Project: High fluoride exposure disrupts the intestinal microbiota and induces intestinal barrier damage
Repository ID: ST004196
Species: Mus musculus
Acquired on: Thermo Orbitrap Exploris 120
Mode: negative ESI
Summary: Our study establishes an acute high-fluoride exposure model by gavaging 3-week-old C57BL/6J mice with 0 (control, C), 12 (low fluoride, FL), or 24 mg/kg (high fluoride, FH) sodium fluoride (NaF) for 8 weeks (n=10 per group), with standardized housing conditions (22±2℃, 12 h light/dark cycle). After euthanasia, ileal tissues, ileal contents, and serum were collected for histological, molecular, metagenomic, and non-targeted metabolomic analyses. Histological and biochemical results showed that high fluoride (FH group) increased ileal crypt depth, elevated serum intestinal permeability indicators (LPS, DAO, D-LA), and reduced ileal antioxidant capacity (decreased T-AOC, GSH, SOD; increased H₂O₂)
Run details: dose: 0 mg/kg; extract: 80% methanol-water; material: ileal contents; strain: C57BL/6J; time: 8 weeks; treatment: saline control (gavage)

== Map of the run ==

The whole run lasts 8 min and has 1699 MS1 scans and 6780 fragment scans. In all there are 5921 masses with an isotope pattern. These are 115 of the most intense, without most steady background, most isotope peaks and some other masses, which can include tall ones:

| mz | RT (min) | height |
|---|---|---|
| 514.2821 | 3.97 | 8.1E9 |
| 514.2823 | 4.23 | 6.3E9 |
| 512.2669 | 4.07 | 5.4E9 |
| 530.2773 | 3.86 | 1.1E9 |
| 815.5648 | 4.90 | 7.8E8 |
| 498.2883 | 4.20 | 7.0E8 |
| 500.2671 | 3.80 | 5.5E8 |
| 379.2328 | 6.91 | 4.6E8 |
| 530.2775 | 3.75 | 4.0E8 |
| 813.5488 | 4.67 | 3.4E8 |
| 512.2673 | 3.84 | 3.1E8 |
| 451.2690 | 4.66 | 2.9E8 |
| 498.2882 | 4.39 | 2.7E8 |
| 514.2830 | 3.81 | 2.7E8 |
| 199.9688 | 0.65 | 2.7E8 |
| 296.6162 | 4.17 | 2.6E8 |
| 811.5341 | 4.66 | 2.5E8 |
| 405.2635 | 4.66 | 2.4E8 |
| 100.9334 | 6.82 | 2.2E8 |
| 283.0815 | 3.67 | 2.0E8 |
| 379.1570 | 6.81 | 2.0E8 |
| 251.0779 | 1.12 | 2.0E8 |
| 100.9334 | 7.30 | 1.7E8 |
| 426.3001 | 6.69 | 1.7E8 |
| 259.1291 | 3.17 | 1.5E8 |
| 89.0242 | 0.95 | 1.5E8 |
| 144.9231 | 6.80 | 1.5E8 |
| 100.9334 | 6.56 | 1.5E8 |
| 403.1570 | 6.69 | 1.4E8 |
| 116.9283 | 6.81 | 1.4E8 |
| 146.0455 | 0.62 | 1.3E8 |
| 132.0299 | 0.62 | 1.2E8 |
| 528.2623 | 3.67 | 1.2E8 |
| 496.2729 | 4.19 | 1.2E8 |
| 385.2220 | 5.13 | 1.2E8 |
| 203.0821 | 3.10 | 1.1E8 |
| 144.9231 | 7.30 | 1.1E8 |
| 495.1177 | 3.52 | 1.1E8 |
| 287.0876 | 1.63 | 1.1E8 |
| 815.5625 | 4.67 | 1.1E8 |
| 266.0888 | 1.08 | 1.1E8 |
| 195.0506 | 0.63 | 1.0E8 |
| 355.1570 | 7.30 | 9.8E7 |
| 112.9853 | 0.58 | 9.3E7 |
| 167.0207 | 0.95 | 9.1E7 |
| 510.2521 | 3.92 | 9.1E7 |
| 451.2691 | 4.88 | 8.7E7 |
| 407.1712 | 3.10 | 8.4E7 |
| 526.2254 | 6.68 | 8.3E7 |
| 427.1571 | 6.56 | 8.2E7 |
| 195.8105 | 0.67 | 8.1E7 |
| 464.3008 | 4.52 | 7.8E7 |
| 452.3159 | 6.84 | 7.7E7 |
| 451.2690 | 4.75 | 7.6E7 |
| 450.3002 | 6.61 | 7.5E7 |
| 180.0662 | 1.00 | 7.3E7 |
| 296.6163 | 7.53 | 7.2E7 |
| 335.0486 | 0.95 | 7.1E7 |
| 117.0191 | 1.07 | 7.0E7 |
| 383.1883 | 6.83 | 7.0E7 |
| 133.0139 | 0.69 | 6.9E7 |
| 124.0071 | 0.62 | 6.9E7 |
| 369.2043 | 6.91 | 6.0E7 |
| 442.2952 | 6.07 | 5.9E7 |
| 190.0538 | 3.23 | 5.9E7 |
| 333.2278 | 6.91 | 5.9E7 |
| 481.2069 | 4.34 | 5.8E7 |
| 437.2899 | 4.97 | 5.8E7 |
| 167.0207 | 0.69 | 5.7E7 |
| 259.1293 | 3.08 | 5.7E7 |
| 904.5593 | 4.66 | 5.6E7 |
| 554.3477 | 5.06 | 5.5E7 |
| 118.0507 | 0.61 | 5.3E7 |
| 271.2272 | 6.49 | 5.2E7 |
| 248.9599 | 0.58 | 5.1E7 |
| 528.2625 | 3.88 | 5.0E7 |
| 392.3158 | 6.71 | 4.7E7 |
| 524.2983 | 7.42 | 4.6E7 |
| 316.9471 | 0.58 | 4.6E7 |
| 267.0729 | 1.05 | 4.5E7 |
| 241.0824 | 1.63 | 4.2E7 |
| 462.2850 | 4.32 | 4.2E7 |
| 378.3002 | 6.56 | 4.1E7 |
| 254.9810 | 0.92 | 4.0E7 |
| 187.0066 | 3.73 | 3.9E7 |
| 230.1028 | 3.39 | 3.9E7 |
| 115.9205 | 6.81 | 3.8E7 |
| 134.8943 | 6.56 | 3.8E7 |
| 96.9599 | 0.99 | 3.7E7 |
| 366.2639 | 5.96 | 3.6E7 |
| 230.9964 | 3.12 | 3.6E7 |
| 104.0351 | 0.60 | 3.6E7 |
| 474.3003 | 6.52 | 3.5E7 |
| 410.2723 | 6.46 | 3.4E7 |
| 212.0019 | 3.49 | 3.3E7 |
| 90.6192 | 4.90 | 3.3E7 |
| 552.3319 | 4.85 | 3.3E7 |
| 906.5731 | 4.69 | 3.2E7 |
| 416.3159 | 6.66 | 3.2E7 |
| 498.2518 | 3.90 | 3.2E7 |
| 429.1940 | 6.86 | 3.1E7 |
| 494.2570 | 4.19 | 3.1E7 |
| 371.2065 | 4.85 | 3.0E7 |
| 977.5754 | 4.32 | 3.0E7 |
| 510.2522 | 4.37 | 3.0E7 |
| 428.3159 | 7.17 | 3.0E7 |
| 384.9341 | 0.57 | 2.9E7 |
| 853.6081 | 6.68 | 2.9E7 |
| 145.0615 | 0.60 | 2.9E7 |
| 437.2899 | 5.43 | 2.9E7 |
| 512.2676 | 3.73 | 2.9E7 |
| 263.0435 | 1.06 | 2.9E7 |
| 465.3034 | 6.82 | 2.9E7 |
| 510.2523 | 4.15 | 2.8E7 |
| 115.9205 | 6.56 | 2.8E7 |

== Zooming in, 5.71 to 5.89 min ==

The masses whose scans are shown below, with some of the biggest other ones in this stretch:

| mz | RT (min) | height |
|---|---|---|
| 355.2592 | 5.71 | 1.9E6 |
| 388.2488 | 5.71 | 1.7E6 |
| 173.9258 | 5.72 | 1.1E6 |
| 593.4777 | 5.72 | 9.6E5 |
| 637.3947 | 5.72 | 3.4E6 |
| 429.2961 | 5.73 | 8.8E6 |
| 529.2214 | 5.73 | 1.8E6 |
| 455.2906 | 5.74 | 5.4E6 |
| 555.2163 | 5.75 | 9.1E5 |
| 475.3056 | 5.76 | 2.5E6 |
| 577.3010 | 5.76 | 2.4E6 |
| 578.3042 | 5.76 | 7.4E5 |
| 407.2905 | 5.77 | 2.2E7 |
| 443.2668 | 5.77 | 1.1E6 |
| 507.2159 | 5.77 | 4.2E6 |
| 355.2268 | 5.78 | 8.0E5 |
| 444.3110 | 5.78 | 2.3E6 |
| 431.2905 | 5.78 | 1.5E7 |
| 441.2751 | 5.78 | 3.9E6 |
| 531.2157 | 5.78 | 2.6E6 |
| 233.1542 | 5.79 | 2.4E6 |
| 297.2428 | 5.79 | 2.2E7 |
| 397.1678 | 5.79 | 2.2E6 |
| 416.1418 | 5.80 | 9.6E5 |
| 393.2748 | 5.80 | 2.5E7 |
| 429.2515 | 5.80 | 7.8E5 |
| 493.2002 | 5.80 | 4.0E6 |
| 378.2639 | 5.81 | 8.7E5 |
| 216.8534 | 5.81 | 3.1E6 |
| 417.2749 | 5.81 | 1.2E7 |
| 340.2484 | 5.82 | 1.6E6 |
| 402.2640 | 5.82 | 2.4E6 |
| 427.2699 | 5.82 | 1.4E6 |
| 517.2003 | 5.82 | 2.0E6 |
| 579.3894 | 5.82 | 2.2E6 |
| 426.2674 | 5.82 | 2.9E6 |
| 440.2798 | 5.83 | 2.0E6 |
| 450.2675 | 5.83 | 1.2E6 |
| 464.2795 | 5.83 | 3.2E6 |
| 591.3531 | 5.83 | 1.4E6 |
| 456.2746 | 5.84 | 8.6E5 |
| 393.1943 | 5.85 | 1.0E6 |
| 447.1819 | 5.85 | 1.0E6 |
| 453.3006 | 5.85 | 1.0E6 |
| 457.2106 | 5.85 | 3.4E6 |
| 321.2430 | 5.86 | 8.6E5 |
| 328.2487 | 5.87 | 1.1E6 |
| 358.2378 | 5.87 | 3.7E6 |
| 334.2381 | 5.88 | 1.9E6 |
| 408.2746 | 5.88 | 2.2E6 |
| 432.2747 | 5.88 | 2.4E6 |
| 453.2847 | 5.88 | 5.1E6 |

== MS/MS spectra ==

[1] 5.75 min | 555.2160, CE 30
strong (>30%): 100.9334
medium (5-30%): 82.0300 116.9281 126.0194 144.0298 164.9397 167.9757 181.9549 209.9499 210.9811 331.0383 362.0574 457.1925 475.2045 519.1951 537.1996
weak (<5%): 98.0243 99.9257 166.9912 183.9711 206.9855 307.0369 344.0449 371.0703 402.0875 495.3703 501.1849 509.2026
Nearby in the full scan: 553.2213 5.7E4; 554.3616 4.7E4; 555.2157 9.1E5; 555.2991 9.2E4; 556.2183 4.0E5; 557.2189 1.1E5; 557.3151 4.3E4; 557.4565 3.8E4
Losses from the precursor: 2 H2O to 519.1951.

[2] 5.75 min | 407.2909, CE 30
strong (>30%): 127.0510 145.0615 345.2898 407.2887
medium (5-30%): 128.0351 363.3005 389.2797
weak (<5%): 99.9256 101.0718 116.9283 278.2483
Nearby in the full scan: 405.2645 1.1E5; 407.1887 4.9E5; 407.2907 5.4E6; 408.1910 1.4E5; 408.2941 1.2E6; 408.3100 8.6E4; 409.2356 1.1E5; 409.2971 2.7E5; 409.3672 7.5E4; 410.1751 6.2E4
Ion formula C23H39N2O4-; adduct and structure open. Likely class: Carboxylic acids and derivatives.
Fragment ions: m/z 101.0718 C4H9N2O-; m/z 127.0510 C5H7N2O2-; m/z 128.0351 C5H6NO3-; m/z 145.0615 C5H9N2O3-; m/z 278.2483 C18H32NO-; m/z 345.2898 C22H37N2O- (loss of CH2O3); m/z 363.3005 C22H39N2O2- (loss of CO2); m/z 389.2797 C23H37N2O3- (loss of H2O); m/z 407.2887 C23H39N2O4- precursor

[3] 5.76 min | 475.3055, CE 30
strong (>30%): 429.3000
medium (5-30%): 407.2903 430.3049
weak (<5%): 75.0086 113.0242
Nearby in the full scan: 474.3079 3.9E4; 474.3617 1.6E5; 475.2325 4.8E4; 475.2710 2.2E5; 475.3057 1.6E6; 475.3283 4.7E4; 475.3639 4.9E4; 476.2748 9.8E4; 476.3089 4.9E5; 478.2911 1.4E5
Ion formula C28H43O6-; adduct and structure open.
Fragment ions: m/z 429.3000 C27H41O4- (loss of CH2O2)

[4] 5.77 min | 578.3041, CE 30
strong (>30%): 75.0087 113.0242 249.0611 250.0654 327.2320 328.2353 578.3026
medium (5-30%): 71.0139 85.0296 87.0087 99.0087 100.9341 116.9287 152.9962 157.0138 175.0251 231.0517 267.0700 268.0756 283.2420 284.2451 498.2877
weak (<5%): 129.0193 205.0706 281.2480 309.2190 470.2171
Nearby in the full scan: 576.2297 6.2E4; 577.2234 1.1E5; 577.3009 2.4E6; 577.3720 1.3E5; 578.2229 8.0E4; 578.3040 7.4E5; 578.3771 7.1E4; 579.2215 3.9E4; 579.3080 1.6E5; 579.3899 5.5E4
Ion formula C31H45O10-; adduct and structure open. The selected precursor is its M+1 isotope peak.

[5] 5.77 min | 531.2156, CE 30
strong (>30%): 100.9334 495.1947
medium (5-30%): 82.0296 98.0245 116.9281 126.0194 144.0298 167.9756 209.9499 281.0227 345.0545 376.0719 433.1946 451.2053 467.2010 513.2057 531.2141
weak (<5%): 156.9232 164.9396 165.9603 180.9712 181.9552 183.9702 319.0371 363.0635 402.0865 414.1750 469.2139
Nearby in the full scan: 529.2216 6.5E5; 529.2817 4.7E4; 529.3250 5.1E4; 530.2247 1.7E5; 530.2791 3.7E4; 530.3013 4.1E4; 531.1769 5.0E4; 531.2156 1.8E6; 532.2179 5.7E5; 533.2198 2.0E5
Losses from the precursor: H2O to 513.2057, 2 H2O to 495.1947.

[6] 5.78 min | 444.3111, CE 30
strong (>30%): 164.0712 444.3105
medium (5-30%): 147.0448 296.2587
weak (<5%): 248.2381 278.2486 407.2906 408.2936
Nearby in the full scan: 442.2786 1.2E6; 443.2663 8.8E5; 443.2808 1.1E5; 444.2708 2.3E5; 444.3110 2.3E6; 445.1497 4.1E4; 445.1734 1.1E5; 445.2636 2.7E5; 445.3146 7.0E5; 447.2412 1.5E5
Likely formula C27H43NO4 ([M-H]-, ion C27H42NO4-).
Fragment ions: m/z 147.0448 C9H7O2-; m/z 164.0712 C9H10NO2-; m/z 248.2381 C17H30N-; m/z 278.2486 C18H32NO-; m/z 296.2587 C18H34NO2-; m/z 444.3105 C27H42NO4- precursor

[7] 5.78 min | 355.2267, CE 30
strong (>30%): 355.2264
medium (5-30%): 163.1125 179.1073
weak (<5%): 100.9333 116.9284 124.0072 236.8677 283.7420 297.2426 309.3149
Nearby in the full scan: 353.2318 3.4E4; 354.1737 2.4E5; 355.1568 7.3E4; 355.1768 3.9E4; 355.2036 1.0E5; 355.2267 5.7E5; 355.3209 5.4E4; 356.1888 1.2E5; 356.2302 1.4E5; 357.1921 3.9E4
Ion formula probably C23H31O3-. Another ion of the same compound would help confirm this.
Fragment ions: m/z 163.1125 C11H15O-; m/z 179.1073 C11H15O2-; m/z 355.2264 C23H31O3- precursor

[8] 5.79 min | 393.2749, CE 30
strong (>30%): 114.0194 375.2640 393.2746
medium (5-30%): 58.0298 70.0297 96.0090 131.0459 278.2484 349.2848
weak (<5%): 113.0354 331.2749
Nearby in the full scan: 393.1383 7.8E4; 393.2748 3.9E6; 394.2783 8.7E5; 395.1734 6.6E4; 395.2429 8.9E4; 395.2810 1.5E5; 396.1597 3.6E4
Ion formula C22H37N2O4-; adduct and structure open.
Fragment ions: m/z 58.0298 C2H4NO-; m/z 70.0297 C3H4NO-; m/z 96.0090 C4H2NO2-; m/z 114.0194 C4H4NO3-; m/z 131.0459 C4H7N2O3-; m/z 278.2484 C18H32NO-; m/z 331.2749 C21H35N2O- (loss of CH2O3); m/z 349.2848 C21H37N2O2- (loss of CO2); m/z 375.2640 C22H35N2O3- (loss of H2O); m/z 393.2746 C22H37N2O4- precursor

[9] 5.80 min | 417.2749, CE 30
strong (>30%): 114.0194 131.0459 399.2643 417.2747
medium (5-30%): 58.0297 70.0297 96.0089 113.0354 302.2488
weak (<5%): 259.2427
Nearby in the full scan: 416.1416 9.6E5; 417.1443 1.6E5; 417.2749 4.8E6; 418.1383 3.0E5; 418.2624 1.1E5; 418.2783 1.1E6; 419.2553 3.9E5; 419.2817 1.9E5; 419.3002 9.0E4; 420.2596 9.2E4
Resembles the [M-H]- spectrum of Asn-UDCA (CC(CCC(=O)NC(CC(N)=O)C(=O)O)C1CCC2C3C(O)CC4CC(O)CCC4(C)C3CCC12C, m/z 505.3283); the precursor differs by -C4H8O2. Likely C24H38N2O4, observed as [M-H]-. Treat the relationship as a lead only.
Fragment ions: m/z 70.0297 C3H4NO-; m/z 96.0089 C4H2NO2-; m/z 113.0354 C4H5N2O2-; m/z 114.0194 C4H4NO3-; m/z 131.0459 C4H7N2O3-; m/z 302.2488 C20H32NO-; m/z 399.2643 C24H35N2O3- (loss of H2O); m/z 417.2747 C24H37N2O4- precursor

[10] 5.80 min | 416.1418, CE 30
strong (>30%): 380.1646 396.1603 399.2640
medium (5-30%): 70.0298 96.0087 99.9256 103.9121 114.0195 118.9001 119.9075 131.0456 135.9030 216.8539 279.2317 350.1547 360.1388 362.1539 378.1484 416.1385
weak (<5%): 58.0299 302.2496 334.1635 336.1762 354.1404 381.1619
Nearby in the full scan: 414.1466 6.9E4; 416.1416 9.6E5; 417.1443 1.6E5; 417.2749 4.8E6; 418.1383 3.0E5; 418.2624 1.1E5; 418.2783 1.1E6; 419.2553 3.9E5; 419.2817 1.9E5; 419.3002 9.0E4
Losses from the precursor: HCl to 380.1646.

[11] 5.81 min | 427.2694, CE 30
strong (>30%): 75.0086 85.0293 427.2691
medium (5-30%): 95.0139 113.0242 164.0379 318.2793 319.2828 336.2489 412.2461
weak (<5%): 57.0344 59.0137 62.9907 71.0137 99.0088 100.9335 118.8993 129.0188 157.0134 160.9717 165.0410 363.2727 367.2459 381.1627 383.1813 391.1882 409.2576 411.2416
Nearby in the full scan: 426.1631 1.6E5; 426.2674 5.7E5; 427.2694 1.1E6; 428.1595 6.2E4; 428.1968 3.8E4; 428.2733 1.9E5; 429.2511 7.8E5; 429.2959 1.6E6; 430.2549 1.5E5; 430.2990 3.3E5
Ion formula probably C23H40NO4S-. The selected precursor is its M+1 isotope peak.

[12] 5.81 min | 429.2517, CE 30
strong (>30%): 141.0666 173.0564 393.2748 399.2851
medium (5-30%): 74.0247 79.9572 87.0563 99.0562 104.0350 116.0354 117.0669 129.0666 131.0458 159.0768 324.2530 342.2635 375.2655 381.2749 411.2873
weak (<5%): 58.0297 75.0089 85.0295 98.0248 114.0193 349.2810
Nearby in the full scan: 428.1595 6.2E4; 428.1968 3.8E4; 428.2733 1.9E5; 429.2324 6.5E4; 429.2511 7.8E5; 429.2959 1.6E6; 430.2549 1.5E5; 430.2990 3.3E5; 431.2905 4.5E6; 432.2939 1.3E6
Likely formula C22H38N2O4 ([M+Cl]-, ion C22H38ClN2O4-). Another ion of the same compound would help confirm this. The spectrum may be mixed.
Fragment ions: m/z 74.0247 C2H4NO2-; m/z 87.0563 C3H7N2O-; m/z 98.0248 C4H4NO2-; m/z 99.0562 C4H7N2O-; m/z 104.0350 C3H6NO3-; m/z 116.0354 C4H6NO3-; m/z 117.0669 C4H9N2O2-; m/z 129.0666 C5H9N2O2-; m/z 131.0458 C4H7N2O3-; m/z 141.0666 C6H9N2O2-; m/z 159.0768 C6H11N2O3-; m/z 173.0564 C6H9N2O4-; m/z 324.2530 C19H34NO3-; m/z 342.2635 C19H36NO4- (loss of C3H2ClN); m/z 375.2655 C22H35N2O3-; m/z 381.2749 C21H37N2O4- (loss of CHCl); m/z 393.2748 C22H37N2O4- (loss of HCl)

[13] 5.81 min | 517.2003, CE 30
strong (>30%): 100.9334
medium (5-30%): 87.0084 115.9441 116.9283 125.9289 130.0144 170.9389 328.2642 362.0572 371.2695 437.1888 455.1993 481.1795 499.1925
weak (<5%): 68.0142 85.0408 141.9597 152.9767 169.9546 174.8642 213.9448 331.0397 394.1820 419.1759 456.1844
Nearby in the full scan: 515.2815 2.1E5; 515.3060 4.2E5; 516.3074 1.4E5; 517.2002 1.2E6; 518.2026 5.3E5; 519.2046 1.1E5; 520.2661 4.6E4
Losses from the precursor: 2 H2O to 481.1795.

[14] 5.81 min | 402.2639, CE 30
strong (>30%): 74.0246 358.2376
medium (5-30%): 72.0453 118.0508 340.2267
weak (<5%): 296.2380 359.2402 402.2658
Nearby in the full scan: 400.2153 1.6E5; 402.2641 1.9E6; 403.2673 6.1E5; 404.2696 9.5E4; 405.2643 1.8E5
Likely the lipid FA 20:5 amide of threonine (C24H37NO4, [M-H]-).
Fragment ions: m/z 72.0453 C3H6NO-; m/z 74.0246 C2H4NO2-; m/z 118.0508 C4H8NO3-; m/z 340.2267 C22H30NO2- (loss of C2H6O2); m/z 358.2376 C22H32NO3- (loss of C2H4O); m/z 402.2658 C24H36NO4- precursor

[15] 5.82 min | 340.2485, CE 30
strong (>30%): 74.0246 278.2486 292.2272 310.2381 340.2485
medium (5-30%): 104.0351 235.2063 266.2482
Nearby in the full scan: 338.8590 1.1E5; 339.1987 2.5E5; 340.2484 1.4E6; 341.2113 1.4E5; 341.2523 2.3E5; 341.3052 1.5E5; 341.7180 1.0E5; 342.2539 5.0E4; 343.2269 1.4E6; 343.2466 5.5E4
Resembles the [M-H]- spectrum of FA 18:1 amide of serine (m/z 368.2806); the precursor differs by -C2H4. Ion C19H34NO4-, neutral C19H35NO4. Reads as C2H4 fewer (chain two carbons shorter).
Fragment ions: m/z 74.0246 C2H4NO2-; m/z 104.0351 C3H6NO3-; m/z 235.2063 C16H27O-; m/z 266.2482 C17H32NO- (loss of C2H2O3); m/z 278.2486 C18H32NO- (loss of CH2O3); m/z 292.2272 C18H30NO2- (loss of CH4O2); m/z 310.2381 C18H32NO3- (loss of CH2O); m/z 340.2485 C19H34NO4- precursor

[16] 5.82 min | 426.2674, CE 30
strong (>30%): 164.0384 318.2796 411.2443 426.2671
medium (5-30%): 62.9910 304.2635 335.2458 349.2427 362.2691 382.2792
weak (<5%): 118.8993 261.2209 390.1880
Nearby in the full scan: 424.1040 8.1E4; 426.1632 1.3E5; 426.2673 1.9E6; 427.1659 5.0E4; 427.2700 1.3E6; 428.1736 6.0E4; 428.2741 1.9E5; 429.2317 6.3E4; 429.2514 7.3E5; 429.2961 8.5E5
No annotation.

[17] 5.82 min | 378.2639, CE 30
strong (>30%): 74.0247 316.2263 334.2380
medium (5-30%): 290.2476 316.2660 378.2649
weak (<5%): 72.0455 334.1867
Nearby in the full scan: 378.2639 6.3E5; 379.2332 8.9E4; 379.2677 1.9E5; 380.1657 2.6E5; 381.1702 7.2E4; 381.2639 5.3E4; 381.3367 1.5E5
Likely formula C22H37NO4 ([M-H]-, ion C22H36NO4-). Likely class: Carboxylic acids and derivatives.
Fragment ions: m/z 72.0455 C3H6NO-; m/z 74.0247 C2H4NO2-; m/z 290.2476 C19H32NO- (loss of C3H4O3); m/z 334.2380 C20H32NO3- (loss of C2H4O); m/z 378.2649 C22H36NO4- precursor

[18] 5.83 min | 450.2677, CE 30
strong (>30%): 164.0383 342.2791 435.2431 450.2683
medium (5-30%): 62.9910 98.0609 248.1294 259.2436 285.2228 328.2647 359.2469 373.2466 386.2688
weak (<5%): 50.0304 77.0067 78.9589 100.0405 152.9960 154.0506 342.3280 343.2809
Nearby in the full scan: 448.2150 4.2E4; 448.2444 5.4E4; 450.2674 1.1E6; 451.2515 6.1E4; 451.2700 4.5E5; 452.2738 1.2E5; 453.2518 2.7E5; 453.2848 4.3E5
Ion formula probably C25H40NO4S-.
Fragment ions: m/z 62.9910 CH3OS-; m/z 77.0067 C2H5OS-; m/z 98.0609 C5H8NO-; m/z 100.0405 C4H6NO2-; m/z 154.0506 C7H8NO3-; m/z 164.0383 C5H10NO3S-; m/z 248.1294 C14H18NO3-; m/z 285.2228 C20H29O-; m/z 328.2647 C22H34NO-; m/z 342.2791 C23H36NO-; m/z 386.2688 C24H36NO3- (loss of CH4OS); m/z 435.2431 C24H37NO4S-•; m/z 450.2683 C25H40NO4S- precursor

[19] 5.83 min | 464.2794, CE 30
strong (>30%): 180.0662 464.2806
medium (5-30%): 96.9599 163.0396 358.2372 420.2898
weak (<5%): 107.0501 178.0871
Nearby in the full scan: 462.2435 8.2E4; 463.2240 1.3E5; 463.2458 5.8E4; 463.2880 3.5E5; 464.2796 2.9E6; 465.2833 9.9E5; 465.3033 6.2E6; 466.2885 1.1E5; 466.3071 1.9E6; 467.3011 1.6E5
Precursor ion composition C29H38NO4-; no structure assigned.
Fragment ions: m/z 163.0396 C9H7O3-; m/z 178.0871 C10H12NO2-; m/z 180.0662 C9H10NO3-; m/z 358.2372 C22H32NO3-; m/z 420.2898 C28H38NO2- (loss of CO2); m/z 464.2806 C29H38NO4- precursor

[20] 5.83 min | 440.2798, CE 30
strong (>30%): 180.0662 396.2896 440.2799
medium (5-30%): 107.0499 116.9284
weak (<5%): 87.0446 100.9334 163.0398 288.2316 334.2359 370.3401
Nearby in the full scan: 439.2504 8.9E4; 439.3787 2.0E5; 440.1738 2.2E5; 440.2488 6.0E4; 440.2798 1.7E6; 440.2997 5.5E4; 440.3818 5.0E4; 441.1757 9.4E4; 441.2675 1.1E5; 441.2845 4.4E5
Ion formula C27H38NO4-; adduct and structure open.
Fragment ions: m/z 87.0446 C4H7O2-; m/z 107.0499 C7H7O-; m/z 163.0398 C9H7O3-; m/z 180.0662 C9H10NO3-; m/z 396.2896 C26H38NO2- (loss of CO2); m/z 440.2799 C27H38NO4- precursor

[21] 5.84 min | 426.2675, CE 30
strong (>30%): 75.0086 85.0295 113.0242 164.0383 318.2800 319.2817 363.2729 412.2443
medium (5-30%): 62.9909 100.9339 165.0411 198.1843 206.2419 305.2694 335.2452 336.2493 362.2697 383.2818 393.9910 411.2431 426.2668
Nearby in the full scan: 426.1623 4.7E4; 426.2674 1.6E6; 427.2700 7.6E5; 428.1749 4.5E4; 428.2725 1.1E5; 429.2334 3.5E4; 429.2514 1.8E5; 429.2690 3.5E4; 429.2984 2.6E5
Likely formula C23H41NO4S ([M-H]-, ion C23H40NO4S-). A better scan would help confirm this.
Fragment ions: m/z 62.9909 CH3OS-; m/z 75.0086 C2H3O3-; m/z 85.0295 C4H5O2-; m/z 113.0242 C5H5O3-; m/z 164.0383 C5H10NO3S-; m/z 305.2694 C17H37O4-; m/z 318.2800 C21H36NO-; m/z 335.2452 C20H33NO3-•; m/z 336.2493 C21H36OS-•; m/z 362.2697 C22H36NO3- (loss of CH4OS); m/z 411.2431 C22H37NO4S-•; m/z 426.2668 C23H40NO4S- precursor

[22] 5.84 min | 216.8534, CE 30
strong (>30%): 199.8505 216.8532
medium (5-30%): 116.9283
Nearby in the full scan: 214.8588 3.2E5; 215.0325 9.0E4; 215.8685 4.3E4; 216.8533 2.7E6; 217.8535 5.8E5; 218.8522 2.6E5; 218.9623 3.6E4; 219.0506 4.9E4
Likely inorganic or metal-containing ion.

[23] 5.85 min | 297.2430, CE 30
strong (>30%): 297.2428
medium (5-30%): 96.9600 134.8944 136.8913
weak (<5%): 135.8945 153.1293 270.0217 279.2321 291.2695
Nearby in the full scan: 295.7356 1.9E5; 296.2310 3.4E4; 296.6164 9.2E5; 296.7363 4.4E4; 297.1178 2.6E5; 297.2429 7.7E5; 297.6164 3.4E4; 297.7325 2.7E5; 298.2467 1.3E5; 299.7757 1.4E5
Likely formula C18H34O3 ([M-H]-, ion C18H33O3-). The spectrum may be mixed.

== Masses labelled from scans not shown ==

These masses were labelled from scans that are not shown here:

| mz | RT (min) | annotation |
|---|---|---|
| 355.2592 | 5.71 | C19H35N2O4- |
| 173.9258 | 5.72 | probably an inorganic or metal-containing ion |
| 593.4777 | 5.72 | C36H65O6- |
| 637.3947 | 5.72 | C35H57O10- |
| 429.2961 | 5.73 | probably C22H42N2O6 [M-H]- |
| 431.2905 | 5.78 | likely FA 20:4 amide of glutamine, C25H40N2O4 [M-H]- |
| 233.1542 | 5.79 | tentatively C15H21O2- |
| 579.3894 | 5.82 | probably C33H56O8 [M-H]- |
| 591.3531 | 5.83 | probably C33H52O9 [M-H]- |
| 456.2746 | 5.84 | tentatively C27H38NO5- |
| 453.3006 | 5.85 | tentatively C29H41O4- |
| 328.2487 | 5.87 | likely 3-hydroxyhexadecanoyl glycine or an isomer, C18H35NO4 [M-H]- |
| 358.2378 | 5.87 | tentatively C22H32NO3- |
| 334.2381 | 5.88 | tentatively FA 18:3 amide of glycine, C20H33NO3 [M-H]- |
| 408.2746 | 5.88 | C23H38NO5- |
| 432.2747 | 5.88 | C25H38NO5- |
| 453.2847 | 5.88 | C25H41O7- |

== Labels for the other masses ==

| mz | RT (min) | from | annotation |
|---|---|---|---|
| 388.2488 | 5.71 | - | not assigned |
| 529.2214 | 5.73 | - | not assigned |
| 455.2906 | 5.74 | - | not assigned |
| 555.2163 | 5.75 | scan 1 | not assigned |
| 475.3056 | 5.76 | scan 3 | C28H43O6- |
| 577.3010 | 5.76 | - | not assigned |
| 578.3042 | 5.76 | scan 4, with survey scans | probably an isotope peak of 577.3010 |
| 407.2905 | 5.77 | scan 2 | C23H39N2O4- |
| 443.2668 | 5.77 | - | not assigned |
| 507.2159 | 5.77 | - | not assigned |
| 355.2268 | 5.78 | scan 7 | tentatively C23H31O3- |
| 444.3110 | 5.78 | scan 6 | probably C27H43NO4 [M-H]- |
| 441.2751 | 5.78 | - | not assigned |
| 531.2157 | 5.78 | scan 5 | not assigned |
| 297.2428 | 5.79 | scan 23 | probably C18H34O3 [M-H]- (the spectrum may be mixed) |
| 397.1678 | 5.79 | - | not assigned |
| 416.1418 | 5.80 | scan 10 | not assigned |
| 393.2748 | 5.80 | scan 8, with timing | probably [M-H]- of the molecule that gives 429.2515 (C22H38N2O4) |
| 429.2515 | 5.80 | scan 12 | probably C22H38N2O4 [M+Cl]- (the spectrum may be mixed) |
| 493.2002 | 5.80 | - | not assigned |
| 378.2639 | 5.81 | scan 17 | probably C22H37NO4 [M-H]- |
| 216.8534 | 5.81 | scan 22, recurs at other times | probably an inorganic or metal-containing ion (perhaps background, or a peak's tail) |
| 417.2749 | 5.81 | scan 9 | probably C24H38N2O4 [M-H]- |
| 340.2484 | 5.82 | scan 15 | probably C19H35NO4 [M-H]- |
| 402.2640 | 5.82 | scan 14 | likely FA 20:5 amide of threonine, C24H37NO4 [M-H]- |
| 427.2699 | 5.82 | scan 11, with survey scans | probably an isotope peak of 426.2674 |
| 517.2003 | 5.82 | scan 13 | not assigned |
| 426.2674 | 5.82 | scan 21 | probably C23H41NO4S [M-H]- |
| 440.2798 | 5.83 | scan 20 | C27H38NO4- |
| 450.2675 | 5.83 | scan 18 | tentatively C25H40NO4S- |
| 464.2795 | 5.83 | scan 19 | C29H38NO4- |
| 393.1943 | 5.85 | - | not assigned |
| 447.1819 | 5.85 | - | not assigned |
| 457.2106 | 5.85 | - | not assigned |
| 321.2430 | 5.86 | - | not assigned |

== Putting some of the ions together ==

- At 5.80 min, 2 masses probably come from one molecule, C22H38N2O4: 429.2515 [M+Cl]- and 393.2748 [M-H]-.